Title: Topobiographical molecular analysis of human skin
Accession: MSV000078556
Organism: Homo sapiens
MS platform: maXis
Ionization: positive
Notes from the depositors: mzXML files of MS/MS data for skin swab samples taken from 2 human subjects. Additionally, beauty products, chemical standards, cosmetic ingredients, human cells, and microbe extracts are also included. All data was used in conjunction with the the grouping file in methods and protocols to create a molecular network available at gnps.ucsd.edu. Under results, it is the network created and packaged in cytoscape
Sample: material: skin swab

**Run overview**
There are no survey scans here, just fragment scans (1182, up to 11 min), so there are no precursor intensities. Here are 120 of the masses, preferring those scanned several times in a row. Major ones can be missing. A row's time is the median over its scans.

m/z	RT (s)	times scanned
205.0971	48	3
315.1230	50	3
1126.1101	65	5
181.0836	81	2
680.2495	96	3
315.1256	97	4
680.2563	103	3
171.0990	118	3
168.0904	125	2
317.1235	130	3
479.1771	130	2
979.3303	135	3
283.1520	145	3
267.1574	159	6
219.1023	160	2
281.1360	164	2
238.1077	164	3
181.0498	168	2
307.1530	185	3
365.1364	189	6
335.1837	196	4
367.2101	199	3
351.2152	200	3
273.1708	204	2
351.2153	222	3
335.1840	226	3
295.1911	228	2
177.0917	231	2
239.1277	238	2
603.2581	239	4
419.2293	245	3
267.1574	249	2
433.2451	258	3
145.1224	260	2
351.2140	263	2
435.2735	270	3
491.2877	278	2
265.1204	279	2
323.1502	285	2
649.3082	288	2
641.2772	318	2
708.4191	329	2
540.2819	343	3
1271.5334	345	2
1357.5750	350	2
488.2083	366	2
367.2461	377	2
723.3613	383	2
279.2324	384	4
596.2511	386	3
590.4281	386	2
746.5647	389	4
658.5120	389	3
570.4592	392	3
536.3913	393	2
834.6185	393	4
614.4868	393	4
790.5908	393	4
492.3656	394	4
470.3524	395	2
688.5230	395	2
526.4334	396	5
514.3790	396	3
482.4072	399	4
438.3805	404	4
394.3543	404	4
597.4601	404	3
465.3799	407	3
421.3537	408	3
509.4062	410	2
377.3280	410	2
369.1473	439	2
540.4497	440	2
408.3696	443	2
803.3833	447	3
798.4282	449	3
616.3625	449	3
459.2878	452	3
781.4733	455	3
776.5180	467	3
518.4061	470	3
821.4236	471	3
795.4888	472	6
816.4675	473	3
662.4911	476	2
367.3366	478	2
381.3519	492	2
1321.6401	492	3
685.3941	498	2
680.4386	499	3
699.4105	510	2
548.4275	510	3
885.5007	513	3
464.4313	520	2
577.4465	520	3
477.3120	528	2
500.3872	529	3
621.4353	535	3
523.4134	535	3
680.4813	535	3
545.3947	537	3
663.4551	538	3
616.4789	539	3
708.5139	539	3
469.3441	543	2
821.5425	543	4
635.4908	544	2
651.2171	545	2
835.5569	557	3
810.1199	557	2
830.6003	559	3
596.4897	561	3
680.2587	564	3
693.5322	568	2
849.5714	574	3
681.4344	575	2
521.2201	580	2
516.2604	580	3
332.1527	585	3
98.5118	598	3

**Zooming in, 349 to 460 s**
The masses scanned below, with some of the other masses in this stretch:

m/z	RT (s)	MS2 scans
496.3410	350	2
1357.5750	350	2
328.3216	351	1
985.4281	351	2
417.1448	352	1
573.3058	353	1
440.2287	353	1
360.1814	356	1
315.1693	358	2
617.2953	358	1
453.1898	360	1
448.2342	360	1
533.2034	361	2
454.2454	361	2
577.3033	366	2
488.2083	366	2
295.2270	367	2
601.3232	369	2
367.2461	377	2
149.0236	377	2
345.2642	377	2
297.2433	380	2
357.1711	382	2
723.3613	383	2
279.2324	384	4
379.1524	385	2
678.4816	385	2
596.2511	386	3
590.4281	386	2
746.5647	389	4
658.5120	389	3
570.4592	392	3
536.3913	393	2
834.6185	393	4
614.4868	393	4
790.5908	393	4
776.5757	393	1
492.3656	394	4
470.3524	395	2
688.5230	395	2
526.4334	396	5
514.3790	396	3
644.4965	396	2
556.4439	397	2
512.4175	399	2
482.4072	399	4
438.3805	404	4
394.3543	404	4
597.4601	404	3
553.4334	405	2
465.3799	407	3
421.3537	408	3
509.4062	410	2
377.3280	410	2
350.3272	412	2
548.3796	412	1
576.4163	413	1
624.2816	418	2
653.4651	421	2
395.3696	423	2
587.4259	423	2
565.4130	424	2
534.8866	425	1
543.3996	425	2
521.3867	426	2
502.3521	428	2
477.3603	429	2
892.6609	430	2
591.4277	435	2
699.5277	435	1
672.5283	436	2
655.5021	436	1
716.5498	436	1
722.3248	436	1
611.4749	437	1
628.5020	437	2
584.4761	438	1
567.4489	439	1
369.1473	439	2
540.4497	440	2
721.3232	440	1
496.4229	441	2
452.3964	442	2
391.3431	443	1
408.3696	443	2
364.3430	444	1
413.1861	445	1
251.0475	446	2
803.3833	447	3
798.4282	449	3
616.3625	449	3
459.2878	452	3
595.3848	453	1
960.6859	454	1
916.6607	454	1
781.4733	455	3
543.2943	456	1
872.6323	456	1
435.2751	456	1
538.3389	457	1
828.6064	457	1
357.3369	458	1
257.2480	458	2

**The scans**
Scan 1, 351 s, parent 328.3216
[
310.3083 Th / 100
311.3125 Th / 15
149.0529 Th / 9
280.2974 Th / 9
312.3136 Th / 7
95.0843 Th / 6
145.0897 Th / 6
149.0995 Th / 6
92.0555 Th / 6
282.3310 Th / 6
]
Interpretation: Tentative composition C20H42NO2+.
Assigned peaks:
  95.0843: C7H11+
  280.2974: C19H38N+ (CH4O2 lost)
  310.3083: C20H40NO+ (H2O lost)

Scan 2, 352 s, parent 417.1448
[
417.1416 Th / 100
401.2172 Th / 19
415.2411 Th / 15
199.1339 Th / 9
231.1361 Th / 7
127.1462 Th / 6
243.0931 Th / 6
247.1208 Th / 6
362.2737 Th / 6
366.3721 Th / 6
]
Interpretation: Tentative composition C20H27NaO6P+. Another ion of the same compound would help confirm this.

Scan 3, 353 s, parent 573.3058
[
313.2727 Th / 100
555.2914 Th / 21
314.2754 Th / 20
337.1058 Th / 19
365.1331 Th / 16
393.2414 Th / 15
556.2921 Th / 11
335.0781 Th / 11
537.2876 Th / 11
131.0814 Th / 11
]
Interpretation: Likely the lipid LPI 16:0 (C25H49O12P, [M+H]+).
Assigned peaks:
  313.2727: C19H37O3+
  393.2414: C19H38O6P+ (C6H12O6 lost)
  555.2914: C25H48O11P+ (H2O lost)

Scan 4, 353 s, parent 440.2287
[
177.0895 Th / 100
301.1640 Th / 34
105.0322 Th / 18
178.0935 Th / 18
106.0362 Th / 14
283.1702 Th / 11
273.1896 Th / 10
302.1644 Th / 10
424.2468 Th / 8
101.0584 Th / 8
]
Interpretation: Tentative composition C22H34NO8+. This scan alone may not settle the call.
Assigned peaks:
  101.0584: C5H9O2+
  105.0322: C7H5O+
  177.0895: C11H13O2+
  301.1640: C15H25O6+ (C7H9NO2 lost)

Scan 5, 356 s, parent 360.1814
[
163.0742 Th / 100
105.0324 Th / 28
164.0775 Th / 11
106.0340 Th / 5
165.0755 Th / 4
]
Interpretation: [M+NH4]+ of C20H22O5; probably Di(propylene glycol) dibenzoate, CC(COCC(C)OC(=O)c1ccccc1)OC(=O)c1ccccc1 or a near isomer. Class: Benzene and substituted derivatives.
Assigned peaks:
  105.0324: C7H5O+
  163.0742: C10H11O2+ (C10H15NO3 lost)
Possible structures for C20H22O5 [M+NH4]+ (probability):
  0.31 Di(propylene glycol) dibenzoate, CC(COCC(C)OC(=O)c1ccccc1)OC(=O)c1ccccc1
  0.14 2-(2-benzoyloxypropoxy)propyl benzoate, CC(COC(=O)c1ccccc1)OCC(C)OC(=O)c1ccccc1
  0.06 2-(1-benzoyloxypropan-2-yloxy)propyl benzoate, CC(COC(=O)c1ccccc1)OC(C)COC(=O)c1ccccc1
  0.04 3-(3-benzoyloxypropoxy)propyl benzoate, O=C(OCCCOCCCOC(=O)c1ccccc1)c1ccccc1
  0.45 other

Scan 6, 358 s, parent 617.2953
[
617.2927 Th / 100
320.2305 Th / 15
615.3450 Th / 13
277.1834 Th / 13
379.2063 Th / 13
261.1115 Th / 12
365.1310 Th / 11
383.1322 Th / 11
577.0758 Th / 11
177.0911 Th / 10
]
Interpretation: Likely formula C31H46O11 ([M+Na]+, ion C31H46NaO11+). Another ion of the same compound would help confirm this.
Assigned peaks:
  177.0911: C11H13O2+
  261.1115: C15H17O4+
  365.1310: C20H22NaO5+
  617.2927: C31H46NaO11+ (precursor)

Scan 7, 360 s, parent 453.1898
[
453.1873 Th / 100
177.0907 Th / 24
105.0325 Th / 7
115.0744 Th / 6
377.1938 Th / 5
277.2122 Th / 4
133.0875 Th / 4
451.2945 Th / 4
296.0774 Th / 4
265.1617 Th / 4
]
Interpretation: Tentative composition C24H30NaO7+. Another ion of the same compound would help confirm this.

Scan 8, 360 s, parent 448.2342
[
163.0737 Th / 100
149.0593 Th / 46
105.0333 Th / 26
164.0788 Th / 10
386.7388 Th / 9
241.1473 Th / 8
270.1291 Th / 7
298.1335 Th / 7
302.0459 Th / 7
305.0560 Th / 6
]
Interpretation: Likely formula C24H30O7 ([M+NH4]+, ion C24H34NO7+). This scan alone may not settle the call.
Assigned peaks:
  105.0333: C7H5O+
  149.0593: C9H9O2+
  163.0737: C10H11O2+
  270.1291: C13H20NO5+ (C11H14O2 lost)

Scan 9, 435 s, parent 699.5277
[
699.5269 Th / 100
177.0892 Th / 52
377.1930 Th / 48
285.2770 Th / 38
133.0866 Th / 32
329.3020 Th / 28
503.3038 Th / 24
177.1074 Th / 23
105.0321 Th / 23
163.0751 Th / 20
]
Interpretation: Tentative composition C36H75O12+.
Assigned peaks:
  105.0321: C7H5O+
  133.0866: C6H13O3+
  163.0751: C10H11O2+
  177.0892: C11H13O2+
  285.2770: C18H37O2+
  329.3020: C20H41O3+
  503.3038: C22H47O12+ (C14H28 lost)
  699.5269: C36H75O12+ (precursor)
Possible structures for C36H74O12 [M+H]+ (probability):
  0.20 CCCCCCCCCCCCCCOCCOCCOCCOCCOCCOCCOCCOCCOCCOCCOCCO
  0.04 CCCCCCCCCCCCOC(C)C(C)OCCOCCOCCOCCOCCOCCOCCOCCOCCOCCO
  0.03 CCCCCCCCCCCCOCCC(C)OCCOCCOCCOCCOCCOCCOCCOCCOCCOCCO
  0.73 other

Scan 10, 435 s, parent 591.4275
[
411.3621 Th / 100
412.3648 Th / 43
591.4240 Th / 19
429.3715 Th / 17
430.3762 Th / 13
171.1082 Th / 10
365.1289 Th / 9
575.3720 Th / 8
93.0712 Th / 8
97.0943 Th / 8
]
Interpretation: Tentative composition C35H59O7+.
Assigned peaks:
  93.0712: C7H9+
  411.3621: C29H47O+ (C6H12O6 lost)
  429.3715: C29H49O2+ (C6H10O5 lost)
  591.4240: C35H59O7+ (precursor)

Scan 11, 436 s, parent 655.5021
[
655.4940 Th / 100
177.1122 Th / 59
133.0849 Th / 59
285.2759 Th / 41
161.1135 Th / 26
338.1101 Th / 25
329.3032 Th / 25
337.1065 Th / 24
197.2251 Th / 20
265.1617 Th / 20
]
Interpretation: Likely formula C34H70O11 ([M+H]+, ion C34H71O11+).
Assigned peaks:
  133.0849: C6H13O3+
  177.1122: C8H17O4+
  197.2251: C14H29+
  265.1617: C12H25O6+
  285.2759: C18H37O2+
  329.3032: C20H41O3+
  655.4940: C34H71O11+ (precursor)
Possible structures for C34H70O11 [M+H]+ (probability):
  0.38 CCCCCCCCCCCCCCOCCOCCOCCOCCOCCOCCOCCOCCOCCOCCO
  0.03 CCCCCCCCCCCOCC(C)OCC(C)OCC(C)OCCOCCOCCOCCOCCOCCOCCO
  0.59 other

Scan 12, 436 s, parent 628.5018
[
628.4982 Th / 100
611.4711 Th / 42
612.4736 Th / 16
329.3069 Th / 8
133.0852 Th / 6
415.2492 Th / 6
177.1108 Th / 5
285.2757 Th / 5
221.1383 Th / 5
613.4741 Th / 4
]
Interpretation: [M+NH4]+ of C32H66O10; a weak lead is CCCCCCCCCCCCCCOCCOCCOCCOCCOCCOCCOCCOCCOCCO or something close to it. Class: Organooxygen compounds.
Assigned peaks:
  133.0852: C6H13O3+
  177.1108: C8H17O4+
  221.1383: C10H21O5+
  285.2757: C18H37O2+
  415.2492: C18H39O10+
  611.4711: C32H67O10+ (NH3 lost)
  628.4982: C32H70NO10+ (precursor)

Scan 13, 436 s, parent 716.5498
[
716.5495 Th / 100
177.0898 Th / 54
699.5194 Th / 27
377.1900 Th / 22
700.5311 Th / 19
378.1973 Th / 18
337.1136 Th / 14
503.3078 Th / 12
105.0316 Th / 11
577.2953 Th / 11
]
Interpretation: Likely formula C36H74O12 ([M+NH4]+, ion C36H78NO12+). This scan alone may not settle the call.
Assigned peaks:
  105.0316: C7H5O+
  177.0898: C11H13O2+
  503.3078: C22H47O12+
  699.5194: C36H75O12+ (NH3 lost)
  716.5495: C36H78NO12+ (precursor)
Possible structures for C36H74O12 [M+NH4]+ (probability):
  0.27 CCCCCCCCCCCCCCOCCOCCOCCOCCOCCOCCOCCOCCOCCOCCOCCO
  0.73 other

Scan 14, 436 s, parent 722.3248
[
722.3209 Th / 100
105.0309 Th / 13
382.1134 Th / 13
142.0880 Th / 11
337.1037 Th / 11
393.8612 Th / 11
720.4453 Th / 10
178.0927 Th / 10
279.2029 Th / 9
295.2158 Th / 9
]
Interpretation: Tentative composition C38H50NaO12+. What was isolated is the M+1 isotope of that ion.

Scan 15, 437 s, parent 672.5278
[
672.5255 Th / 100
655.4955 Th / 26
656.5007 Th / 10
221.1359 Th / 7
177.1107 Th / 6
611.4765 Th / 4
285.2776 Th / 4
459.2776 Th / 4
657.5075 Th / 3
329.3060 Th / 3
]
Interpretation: Elutes with scan 11, and the two masses fit one molecule, C34H70O11, as [M+H]+ there and [M+NH4]+ here. So this ion is probably C34H74NO11+.
Assigned peaks:
  177.1107: C8H17O4+
  221.1359: C10H21O5+
  285.2776: C18H37O2+
  459.2776: C20H43O11+
  611.4765: C32H67O10+ (C2H7NO lost)
  655.4955: C34H71O11+ (NH3 lost)
  672.5255: C34H74NO11+ (precursor)

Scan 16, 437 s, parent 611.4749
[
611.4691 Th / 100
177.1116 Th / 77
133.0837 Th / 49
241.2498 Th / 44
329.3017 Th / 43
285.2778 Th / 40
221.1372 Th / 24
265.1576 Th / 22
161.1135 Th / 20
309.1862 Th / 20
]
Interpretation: Comes out with scan 12, and the two masses fit one molecule, C32H66O10, as [M+NH4]+ there and [M+H]+ here. That would make the ion C32H67O10+.
Assigned peaks:
  133.0837: C6H13O3+
  177.1116: C8H17O4+
  221.1372: C10H21O5+
  241.2498: C16H33O+
  265.1576: C19H21O+
  285.2778: C18H37O2+
  329.3017: C20H41O3+
  611.4691: C32H67O10+ (precursor)
Possible structures for C32H66O10 [M+H]+ (probability):
  0.37 CCCCCCCCCCCCCCOCCOCCOCCOCCOCCOCCOCCOCCOCCO
  0.08 CCCCCCCCCCCCOCCCCOCCOCCOCCOCCOCCOCCOCCOCCO
  0.06 CC(C)(C)OCCCCCCCCCCCCOCCOCCOCCOCCOCCOCCOCCOCCO
  0.04 CCCCCCCCCCCCOCCC(C)OCCOCCOCCOCCOCCOCCOCCOCCO
  0.45 other

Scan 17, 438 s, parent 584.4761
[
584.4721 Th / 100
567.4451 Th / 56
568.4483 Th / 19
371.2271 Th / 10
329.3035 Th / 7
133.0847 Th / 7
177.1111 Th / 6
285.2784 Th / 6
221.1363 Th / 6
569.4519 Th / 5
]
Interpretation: [M+NH4]+ of C30H62O9; a weak lead is CCCCCCCCCCCCCCOCCOCCOCCOCCOCCOCCOCCOCCO or something close to it. Class: Organooxygen compounds.
Assigned peaks:
  133.0847: C6H13O3+
  177.1111: C8H17O4+
  221.1363: C10H21O5+
  285.2784: C18H37O2+
  371.2271: C16H35O9+
  567.4451: C30H63O9+ (NH3 lost)
  584.4721: C30H66NO9+ (precursor)

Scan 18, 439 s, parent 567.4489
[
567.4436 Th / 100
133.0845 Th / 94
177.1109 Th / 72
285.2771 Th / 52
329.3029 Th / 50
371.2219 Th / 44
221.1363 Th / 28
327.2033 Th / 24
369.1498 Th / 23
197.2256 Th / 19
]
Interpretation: Comes out with scan 17, and together they fit one molecule, C30H62O9, as [M+NH4]+ there and [M+H]+ here. That would make the ion C30H63O9+.
Assigned peaks:
  133.0845: C6H13O3+
  177.1109: C8H17O4+
  197.2256: C14H29+
  221.1363: C10H21O5+
  285.2771: C18H37O2+
  327.2033: C14H31O8+
  329.3029: C20H41O3+
  371.2219: C16H35O9+ (C14H28 lost)
  567.4436: C30H63O9+ (precursor)
Possible structures for C30H62O9 [M+H]+ (probability):
  0.38 CCCCCCCCCCCCCCOCCOCCOCCOCCOCCOCCOCCOCCO
  0.04 CC(C)(C)OCCCCCCCCCCCCOCCOCCOCCOCCOCCOCCOCCO
  0.58 other

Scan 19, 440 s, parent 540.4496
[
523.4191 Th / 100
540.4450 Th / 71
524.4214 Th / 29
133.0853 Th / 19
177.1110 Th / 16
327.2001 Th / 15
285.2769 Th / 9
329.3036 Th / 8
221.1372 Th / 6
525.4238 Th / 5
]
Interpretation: [M+NH4]+ of C28H58O8; a weak lead is CCCCCCCCCCCCCCOCCOCCOCCOCCOCCOCCOCCO or something close to it. Class: Organooxygen compounds.
Assigned peaks:
  285.2769: C18H37O2+
  327.2001: C14H31O8+
  523.4191: C28H59O8+ (NH3 lost)
  540.4450: C28H62NO8+ (precursor)

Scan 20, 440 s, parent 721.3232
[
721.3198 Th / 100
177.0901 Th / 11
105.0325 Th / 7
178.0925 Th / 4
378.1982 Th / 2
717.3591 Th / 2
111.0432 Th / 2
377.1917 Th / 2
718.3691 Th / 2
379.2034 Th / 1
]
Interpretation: Likely formula C38H50O12 ([M+Na]+, ion C38H50NaO12+).
Assigned peaks:
  105.0325: C7H5O+
  111.0432: C6H7O2+
  177.0901: C11H13O2+
  721.3198: C38H50NaO12+ (precursor)

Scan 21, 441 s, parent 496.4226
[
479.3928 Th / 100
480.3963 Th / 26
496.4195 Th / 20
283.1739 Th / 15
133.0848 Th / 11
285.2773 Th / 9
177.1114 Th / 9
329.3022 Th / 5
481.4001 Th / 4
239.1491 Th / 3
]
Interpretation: [M+NH4]+ of C26H54O7; a weak lead is 3,6,9,12,15,18-Hexaoxadotriacontan-1-ol, CCCCCCCCCCCCCCOCCOCCOCCOCCOCCOCCO or something close to it. Class: Organooxygen compounds.
Assigned peaks:
  283.1739: C12H27O7+
  479.3928: C26H55O7+ (NH3 lost)
  496.4195: C26H58NO7+ (precursor)

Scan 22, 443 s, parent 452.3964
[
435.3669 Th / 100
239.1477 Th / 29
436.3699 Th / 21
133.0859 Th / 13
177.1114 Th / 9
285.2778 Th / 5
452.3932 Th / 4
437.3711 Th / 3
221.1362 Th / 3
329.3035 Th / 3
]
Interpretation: [M+NH4]+ of C24H50O6; a weak lead is CCCCCCCCCCCCCCOCCOCCOCCOCCOCCO or something close to it. Class: Organooxygen compounds.
Assigned peaks:
  239.1477: C10H23O6+
  435.3669: C24H51O6+ (NH3 lost)
  452.3932: C24H54NO6+ (precursor)

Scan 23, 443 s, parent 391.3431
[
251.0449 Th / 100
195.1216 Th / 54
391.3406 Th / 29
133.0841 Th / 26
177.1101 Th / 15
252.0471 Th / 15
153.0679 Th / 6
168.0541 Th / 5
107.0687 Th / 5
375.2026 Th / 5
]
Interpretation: Likely formula C22H46O5 ([M+H]+, ion C22H47O5+).

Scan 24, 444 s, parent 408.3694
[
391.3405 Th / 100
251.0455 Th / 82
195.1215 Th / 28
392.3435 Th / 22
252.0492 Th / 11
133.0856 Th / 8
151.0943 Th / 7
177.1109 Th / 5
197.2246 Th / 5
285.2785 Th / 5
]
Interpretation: Comes out with scan 23, and together they fit one molecule, C22H46O5, as [M+H]+ there and [M+NH4]+ here. So this ion is probably C22H50NO5+.
Assigned peaks:
  151.0943: C6H15O4+
  195.1215: C8H19O5+
  197.2246: C14H29+
  391.3405: C22H47O5+ (NH3 lost)
Possible structures for C22H46O5 [M+NH4]+ (probability):
  0.41 2-[2-[2-(2-tetradecoxyethoxy)ethoxy]ethoxy]ethanol, CCCCCCCCCCCCCCOCCOCCOCCOCCO
  0.59 other

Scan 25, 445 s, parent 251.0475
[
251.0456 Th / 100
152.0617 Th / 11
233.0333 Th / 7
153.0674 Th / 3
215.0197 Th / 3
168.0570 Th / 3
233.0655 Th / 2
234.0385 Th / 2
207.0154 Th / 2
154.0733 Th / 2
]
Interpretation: Tentative composition C12H12O4P+.

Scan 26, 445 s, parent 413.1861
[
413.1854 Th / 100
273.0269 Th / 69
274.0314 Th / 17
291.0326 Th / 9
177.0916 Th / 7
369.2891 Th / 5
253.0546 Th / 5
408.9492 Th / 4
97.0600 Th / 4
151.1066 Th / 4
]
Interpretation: [M+Na]+ of C22H31O4P; best candidate, uncertain: Isodecyl diphenyl phosphate, CC(C)CCCCCCCOP(=O)(Oc1ccccc1)Oc1ccccc1.
Assigned peaks:
  97.0600: C4H10NaO+
  151.1066: C8H16NaO+
  273.0269: C12H11NaO4P+ (C10H20 lost)
  413.1854: C22H31NaO4P+ (precursor)
Possible structures for C22H31O4P [M+Na]+ (probability):
  0.52 Isodecyl diphenyl phosphate, CC(C)CCCCCCCOP(=O)(Oc1ccccc1)Oc1ccccc1
  0.48 other

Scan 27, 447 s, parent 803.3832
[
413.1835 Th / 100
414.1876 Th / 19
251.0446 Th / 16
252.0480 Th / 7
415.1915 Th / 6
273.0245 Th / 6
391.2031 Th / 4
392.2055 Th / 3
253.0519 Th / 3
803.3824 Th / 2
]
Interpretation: Comes out with scan 26, and together they fit one molecule, C22H31O4P, as [M+Na]+ there and [2M+Na]+ here. So this ion is probably C44H62NaO8P2+.

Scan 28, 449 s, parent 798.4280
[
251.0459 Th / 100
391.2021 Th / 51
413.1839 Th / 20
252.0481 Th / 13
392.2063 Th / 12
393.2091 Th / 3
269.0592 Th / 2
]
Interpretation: Appears at about the same time as scan 26, and the two masses fit one molecule, C22H31O4P, as [M+Na]+ there and [2M+NH4]+ here. [2M+NH4]+ of C22H31O4P; a weak lead is Isodecyl diphenyl phosphate, CC(C)CCCCCCCOP(=O)(Oc1ccccc1)Oc1ccccc1 or something close to it. Another ion of the same compound would help confirm this.

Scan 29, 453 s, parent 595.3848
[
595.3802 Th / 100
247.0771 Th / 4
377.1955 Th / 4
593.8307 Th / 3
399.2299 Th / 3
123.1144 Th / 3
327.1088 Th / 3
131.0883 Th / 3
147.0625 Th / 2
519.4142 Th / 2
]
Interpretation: Tentative composition C31H56NaO9+. Another ion of the same compound would help confirm this.

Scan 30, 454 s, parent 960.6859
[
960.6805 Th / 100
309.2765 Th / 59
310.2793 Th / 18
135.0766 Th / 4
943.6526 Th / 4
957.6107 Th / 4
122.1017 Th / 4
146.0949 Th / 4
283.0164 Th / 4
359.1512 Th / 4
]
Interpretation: Tentative composition C52H99NO12P+. Another ion of the same compound would help confirm this.
Assigned peaks:
  146.0949: C10H12N+
  309.2765: C20H37O2+
  943.6526: C52H96O12P+ (NH3 lost)
  960.6805: C52H99NO12P+ (precursor)

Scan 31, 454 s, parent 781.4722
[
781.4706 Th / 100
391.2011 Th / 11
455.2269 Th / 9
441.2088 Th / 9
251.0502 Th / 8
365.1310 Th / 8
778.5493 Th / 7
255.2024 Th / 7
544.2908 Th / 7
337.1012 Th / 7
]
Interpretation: Tentative composition C40H70NaO13+. Another ion of the same compound would help confirm this.

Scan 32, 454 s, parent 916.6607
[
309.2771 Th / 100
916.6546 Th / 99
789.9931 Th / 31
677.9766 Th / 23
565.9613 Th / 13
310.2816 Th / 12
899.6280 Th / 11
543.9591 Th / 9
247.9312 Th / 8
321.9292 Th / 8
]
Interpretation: Tentative composition C50H95NO11P+. Another ion of the same compound would help confirm this.
Assigned peaks:
  309.2771: C20H37O2+
  899.6280: C50H92O11P+ (NH3 lost)
  916.6546: C50H95NO11P+ (precursor)

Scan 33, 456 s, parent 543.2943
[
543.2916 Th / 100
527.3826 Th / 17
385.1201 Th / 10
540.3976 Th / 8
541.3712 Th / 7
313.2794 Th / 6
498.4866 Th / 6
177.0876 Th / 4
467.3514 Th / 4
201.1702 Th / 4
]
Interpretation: Tentative composition C29H44NaO8+. Another ion of the same compound would help confirm this.

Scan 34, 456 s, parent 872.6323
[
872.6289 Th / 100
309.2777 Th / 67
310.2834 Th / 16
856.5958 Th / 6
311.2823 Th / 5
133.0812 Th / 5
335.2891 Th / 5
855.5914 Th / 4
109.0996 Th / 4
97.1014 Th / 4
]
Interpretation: Likely formula C44H86O15 ([M+NH4]+, ion C44H90NO15+). This scan alone may not settle the call.
Assigned peaks:
  97.1014: C7H13+
  109.0996: C8H13+
  309.2777: C20H37O2+
  335.2891: C22H39O2+
  855.5914: C44H87O15+ (NH3 lost)
  856.5958: C43H86NO15+ (CH4 lost)
  872.6289: C44H90NO15+ (precursor)
Possible structures for C44H86O15 [M+NH4]+ (probability):
  0.14 CCCCCCCCC=CCCCCCCCC(=O)OCCOCCOCCOCCOCCOCCOCCOCCOCCOCCOCCOCCOCCO (in silico)
  0.86 other

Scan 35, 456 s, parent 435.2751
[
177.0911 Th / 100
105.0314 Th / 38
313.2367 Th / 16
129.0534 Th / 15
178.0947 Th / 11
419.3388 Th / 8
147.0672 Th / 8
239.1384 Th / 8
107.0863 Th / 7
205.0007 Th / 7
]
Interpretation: Tentative composition C25H39O6+. Another ion of the same compound would help confirm this.
Assigned peaks:
  105.0314: C7H5O+
  107.0863: C8H11+
  129.0534: C6H9O3+
  177.0911: C11H13O2+
  313.2367: C18H33O4+ (C7H6O2 lost)

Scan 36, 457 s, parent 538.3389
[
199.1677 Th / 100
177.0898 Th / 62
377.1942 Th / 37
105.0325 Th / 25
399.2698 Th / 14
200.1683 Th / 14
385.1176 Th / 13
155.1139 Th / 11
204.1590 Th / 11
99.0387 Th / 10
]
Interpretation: Likely formula C29H44O8 ([M+NH4]+, ion C29H48NO8+). This scan alone may not settle the call.
Assigned peaks:
  105.0325: C7H5O+
  177.0898: C11H13O2+
  199.1677: C12H23O2+
  204.1590: C10H22NO3+
  377.1942: C21H29O6+ (C8H19NO2 lost)
  399.2698: C22H39O6+ (C7H9NO2 lost)

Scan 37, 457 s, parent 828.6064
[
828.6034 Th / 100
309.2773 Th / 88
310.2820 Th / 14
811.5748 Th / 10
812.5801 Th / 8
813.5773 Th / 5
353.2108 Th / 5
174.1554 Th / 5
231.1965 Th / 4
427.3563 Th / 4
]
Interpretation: Likely formula C42H82O14 ([M+NH4]+, ion C42H86NO14+). This scan alone may not settle the call.
Assigned peaks:
  309.2773: C20H37O2+
  353.2108: C23H29O3+
  427.3563: C29H47O2+
  811.5748: C42H83O14+ (NH3 lost)
  828.6034: C42H86NO14+ (precursor)
Possible structures for C42H82O14 [M+NH4]+ (probability):
  0.41 CCCCCCCCC=CCCCCCCCC(=O)OCCOCCOCCOCCOCCOCCOCCOCCOCCOCCOCCOCCO
  0.03 CCCCCCCCC=CCCCCCCCC(=O)C(O)COCCOCCOCCOCCOCCOCCOCCOCCOCCOCCOCCO
  0.56 other

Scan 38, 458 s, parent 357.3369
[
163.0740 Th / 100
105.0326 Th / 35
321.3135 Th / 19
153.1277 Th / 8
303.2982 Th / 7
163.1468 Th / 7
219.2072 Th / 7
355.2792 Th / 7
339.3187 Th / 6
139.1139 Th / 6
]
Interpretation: Tentative composition C22H45O3+. This scan alone may not settle the call.

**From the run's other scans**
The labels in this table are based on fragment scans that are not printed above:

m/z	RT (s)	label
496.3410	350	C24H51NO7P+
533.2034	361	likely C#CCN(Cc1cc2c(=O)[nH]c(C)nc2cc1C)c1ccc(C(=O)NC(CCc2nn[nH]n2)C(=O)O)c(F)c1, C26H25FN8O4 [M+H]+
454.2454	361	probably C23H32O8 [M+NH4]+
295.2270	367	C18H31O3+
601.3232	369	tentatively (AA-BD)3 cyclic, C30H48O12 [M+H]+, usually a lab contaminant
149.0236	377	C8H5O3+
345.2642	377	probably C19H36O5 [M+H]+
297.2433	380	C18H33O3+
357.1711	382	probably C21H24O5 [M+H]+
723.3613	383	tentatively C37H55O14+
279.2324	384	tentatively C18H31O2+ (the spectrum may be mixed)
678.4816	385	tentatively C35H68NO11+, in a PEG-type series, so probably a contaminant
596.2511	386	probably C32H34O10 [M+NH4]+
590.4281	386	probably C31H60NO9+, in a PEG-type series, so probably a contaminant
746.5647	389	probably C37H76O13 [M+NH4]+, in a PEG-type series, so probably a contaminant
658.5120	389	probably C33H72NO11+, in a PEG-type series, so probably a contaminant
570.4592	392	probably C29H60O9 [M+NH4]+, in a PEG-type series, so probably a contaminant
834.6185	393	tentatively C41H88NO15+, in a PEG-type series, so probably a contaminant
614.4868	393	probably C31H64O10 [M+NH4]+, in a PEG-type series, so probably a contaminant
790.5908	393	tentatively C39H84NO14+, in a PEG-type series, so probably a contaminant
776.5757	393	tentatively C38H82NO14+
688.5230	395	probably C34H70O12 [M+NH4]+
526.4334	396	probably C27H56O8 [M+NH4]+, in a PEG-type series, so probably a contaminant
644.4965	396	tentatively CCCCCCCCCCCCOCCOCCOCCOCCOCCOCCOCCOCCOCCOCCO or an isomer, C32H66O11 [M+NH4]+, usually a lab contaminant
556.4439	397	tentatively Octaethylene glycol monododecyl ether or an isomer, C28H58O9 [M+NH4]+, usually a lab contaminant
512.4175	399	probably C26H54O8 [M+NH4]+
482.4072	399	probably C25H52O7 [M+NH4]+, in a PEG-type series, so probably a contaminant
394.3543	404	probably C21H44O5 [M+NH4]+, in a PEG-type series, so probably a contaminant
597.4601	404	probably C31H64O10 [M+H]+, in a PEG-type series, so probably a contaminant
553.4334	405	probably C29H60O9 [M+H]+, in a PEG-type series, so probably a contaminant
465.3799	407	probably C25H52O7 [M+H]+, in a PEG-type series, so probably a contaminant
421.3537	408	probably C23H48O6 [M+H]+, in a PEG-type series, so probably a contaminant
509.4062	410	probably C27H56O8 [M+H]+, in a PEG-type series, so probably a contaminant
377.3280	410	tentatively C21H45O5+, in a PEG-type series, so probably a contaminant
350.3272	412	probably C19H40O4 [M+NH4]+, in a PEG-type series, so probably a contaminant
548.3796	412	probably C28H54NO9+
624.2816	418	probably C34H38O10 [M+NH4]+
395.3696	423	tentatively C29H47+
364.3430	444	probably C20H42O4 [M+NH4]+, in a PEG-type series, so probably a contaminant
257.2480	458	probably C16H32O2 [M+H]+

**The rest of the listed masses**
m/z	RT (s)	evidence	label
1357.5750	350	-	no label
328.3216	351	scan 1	tentatively C20H42NO2+
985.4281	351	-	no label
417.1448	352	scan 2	tentatively C20H27NaO6P+
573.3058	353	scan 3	likely LPI 16:0, C25H49O12P [M+H]+
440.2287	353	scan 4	tentatively C22H34NO8+
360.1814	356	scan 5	likely Di(propylene glycol) dibenzoate or an isomer, C20H22O5 [M+NH4]+, usually a lab contaminant
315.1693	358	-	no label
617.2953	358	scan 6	probably C31H46O11 [M+Na]+
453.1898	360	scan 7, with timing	probably [M+Na]+ of the molecule that gives 448.2342 (C24H30O7)
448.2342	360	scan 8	probably C24H30O7 [M+NH4]+
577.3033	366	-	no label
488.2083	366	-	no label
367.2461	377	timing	probably [M+Na]+ of the molecule that gives 345.2642 (C19H36O5)
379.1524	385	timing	probably [M+Na]+ of the molecule that gives 357.1711 (C21H24O5)
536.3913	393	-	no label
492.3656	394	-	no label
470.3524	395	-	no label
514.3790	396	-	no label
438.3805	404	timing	probably [M+NH4]+ of the molecule that gives 421.3537 (C23H48O6), in a PEG-type series, so probably a contaminant
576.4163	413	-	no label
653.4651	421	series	probably an ethoxylated polymer, in a series 44.026 Da apart in neutral mass
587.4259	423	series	probably an ethoxylated polymer, in a series 44.026 Da apart in neutral mass
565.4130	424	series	probably an ethoxylated polymer, in a series 44.026 Da apart in neutral mass
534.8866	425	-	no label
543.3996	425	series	probably an ethoxylated polymer, in a series 44.026 Da apart in neutral mass
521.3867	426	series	probably an ethoxylated polymer, in a series 44.026 Da apart in neutral mass
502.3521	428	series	probably an ethoxylated polymer, in a series 44.026 Da apart in neutral mass
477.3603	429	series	probably an ethoxylated polymer, in a series 44.026 Da apart in neutral mass
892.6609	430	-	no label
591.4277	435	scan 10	tentatively C35H59O7+
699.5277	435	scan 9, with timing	probably [M+H]+ of the molecule that gives 716.5498 (C36H74O12), in a PEG-type series, so probably a contaminant
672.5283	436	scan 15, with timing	probably [M+NH4]+ of the molecule that gives 655.5021 (C34H70O11)
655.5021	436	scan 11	probably C34H70O11 [M+H]+
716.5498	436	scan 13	probably C36H74O12 [M+NH4]+, in a PEG-type series, so probably a contaminant
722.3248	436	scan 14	perhaps an isotope peak of C38H50NaO12+
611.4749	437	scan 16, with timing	probably [M+H]+ of the molecule that gives 628.5020 (tentatively CCCCCCCCCCCCCCOCCOCCOCCOCCOCCOCCOCCOCCOCCO or an isomer), usually a lab contaminant
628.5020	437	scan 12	tentatively CCCCCCCCCCCCCCOCCOCCOCCOCCOCCOCCOCCOCCOCCO or an isomer, C32H66O10 [M+NH4]+, usually a lab contaminant
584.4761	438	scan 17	tentatively CCCCCCCCCCCCCCOCCOCCOCCOCCOCCOCCOCCOCCO or an isomer, C30H62O9 [M+NH4]+, usually a lab contaminant
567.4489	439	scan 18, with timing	probably [M+H]+ of the molecule that gives 584.4761 (tentatively CCCCCCCCCCCCCCOCCOCCOCCOCCOCCOCCOCCOCCO or an isomer), usually a lab contaminant
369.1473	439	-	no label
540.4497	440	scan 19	tentatively CCCCCCCCCCCCCCOCCOCCOCCOCCOCCOCCOCCO or an isomer, C28H58O8 [M+NH4]+, usually a lab contaminant
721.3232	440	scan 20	probably C38H50O12 [M+Na]+
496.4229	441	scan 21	tentatively 3,6,9,12,15,18-Hexaoxadotriacontan-1-ol or an isomer, C26H54O7 [M+NH4]+, usually a lab contaminant
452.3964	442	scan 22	tentatively CCCCCCCCCCCCCCOCCOCCOCCOCCOCCO or an isomer, C24H50O6 [M+NH4]+, usually a lab contaminant
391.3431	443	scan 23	probably C22H46O5 [M+H]+
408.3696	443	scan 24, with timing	probably [M+NH4]+ of the molecule that gives 391.3431 (C22H46O5)
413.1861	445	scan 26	tentatively Isodecyl diphenyl phosphate, C22H31O4P [M+Na]+, usually a lab contaminant
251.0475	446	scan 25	tentatively C12H12O4P+
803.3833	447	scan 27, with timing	probably [2M+Na]+ of the molecule that gives 413.1861 (tentatively Isodecyl diphenyl phosphate), usually a lab contaminant
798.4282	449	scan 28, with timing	probably [2M+NH4]+ of the molecule that gives 413.1861 (tentatively Isodecyl diphenyl phosphate), usually a lab contaminant
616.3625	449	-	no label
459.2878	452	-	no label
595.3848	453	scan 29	tentatively C31H56NaO9+
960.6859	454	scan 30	tentatively C52H99NO12P+
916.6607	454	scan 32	tentatively C50H95NO11P+
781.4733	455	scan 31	tentatively C40H70NaO13+
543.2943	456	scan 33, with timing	probably [M+Na]+ of the molecule that gives 538.3389 (C29H44O8)
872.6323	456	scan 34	probably C44H86O15 [M+NH4]+
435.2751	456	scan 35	tentatively C25H39O6+
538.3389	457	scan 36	probably C29H44O8 [M+NH4]+
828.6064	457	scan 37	probably C42H82O14 [M+NH4]+
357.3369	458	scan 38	tentatively C22H45O3+

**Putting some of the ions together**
- At 360 s, 2 masses probably come from one molecule, C24H30O7: 448.2342 [M+NH4]+ and 453.1898 [M+Na]+.
- At 377 s, 2 masses probably come from one molecule, C19H36O5: 345.2642 [M+H]+ and 367.2461 [M+Na]+.
- At 382 s, 2 masses probably come from one molecule, C21H24O5: 357.1711 [M+H]+ and 379.1524 [M+Na]+.
- At 408 s, 2 masses probably come from one molecule, C23H48O6, in a PEG-type series, so probably a contaminant: 421.3537 [M+H]+ and 438.3805 [M+NH4]+.
- At 436 s, 2 masses probably come from one molecule, C34H70O11: 655.5021 [M+H]+ and 672.5283 [M+NH4]+.
- At 436 s, 2 masses probably come from one molecule, C36H74O12, in a PEG-type series, so probably a contaminant: 716.5498 [M+NH4]+ and 699.5277 [M+H]+.
- At 437 s, 2 masses probably come from one molecule, tentatively CCCCCCCCCCCCCCOCCOCCOCCOCCOCCOCCOCCOCCOCCO or an isomer (C32H66O10), usually a lab contaminant: 628.5020 [M+NH4]+ and 611.4749 [M+H]+.
- At 438 s, 2 masses probably come from one molecule, tentatively CCCCCCCCCCCCCCOCCOCCOCCOCCOCCOCCOCCOCCO or an isomer (C30H62O9), usually a lab contaminant: 584.4761 [M+NH4]+ and 567.4489 [M+H]+.
- At 443 s, 2 masses probably come from one molecule, C22H46O5: 391.3431 [M+H]+ and 408.3696 [M+NH4]+.
- At 445 s, 3 masses probably come from one molecule, tentatively Isodecyl diphenyl phosphate (C22H31O4P), usually a lab contaminant: 413.1861 [M+Na]+, 803.3833 [2M+Na]+ and 798.4282 [2M+NH4]+.
- At 457 s, 2 masses probably come from one molecule, C29H44O8: 538.3389 [M+NH4]+ and 543.2943 [M+Na]+.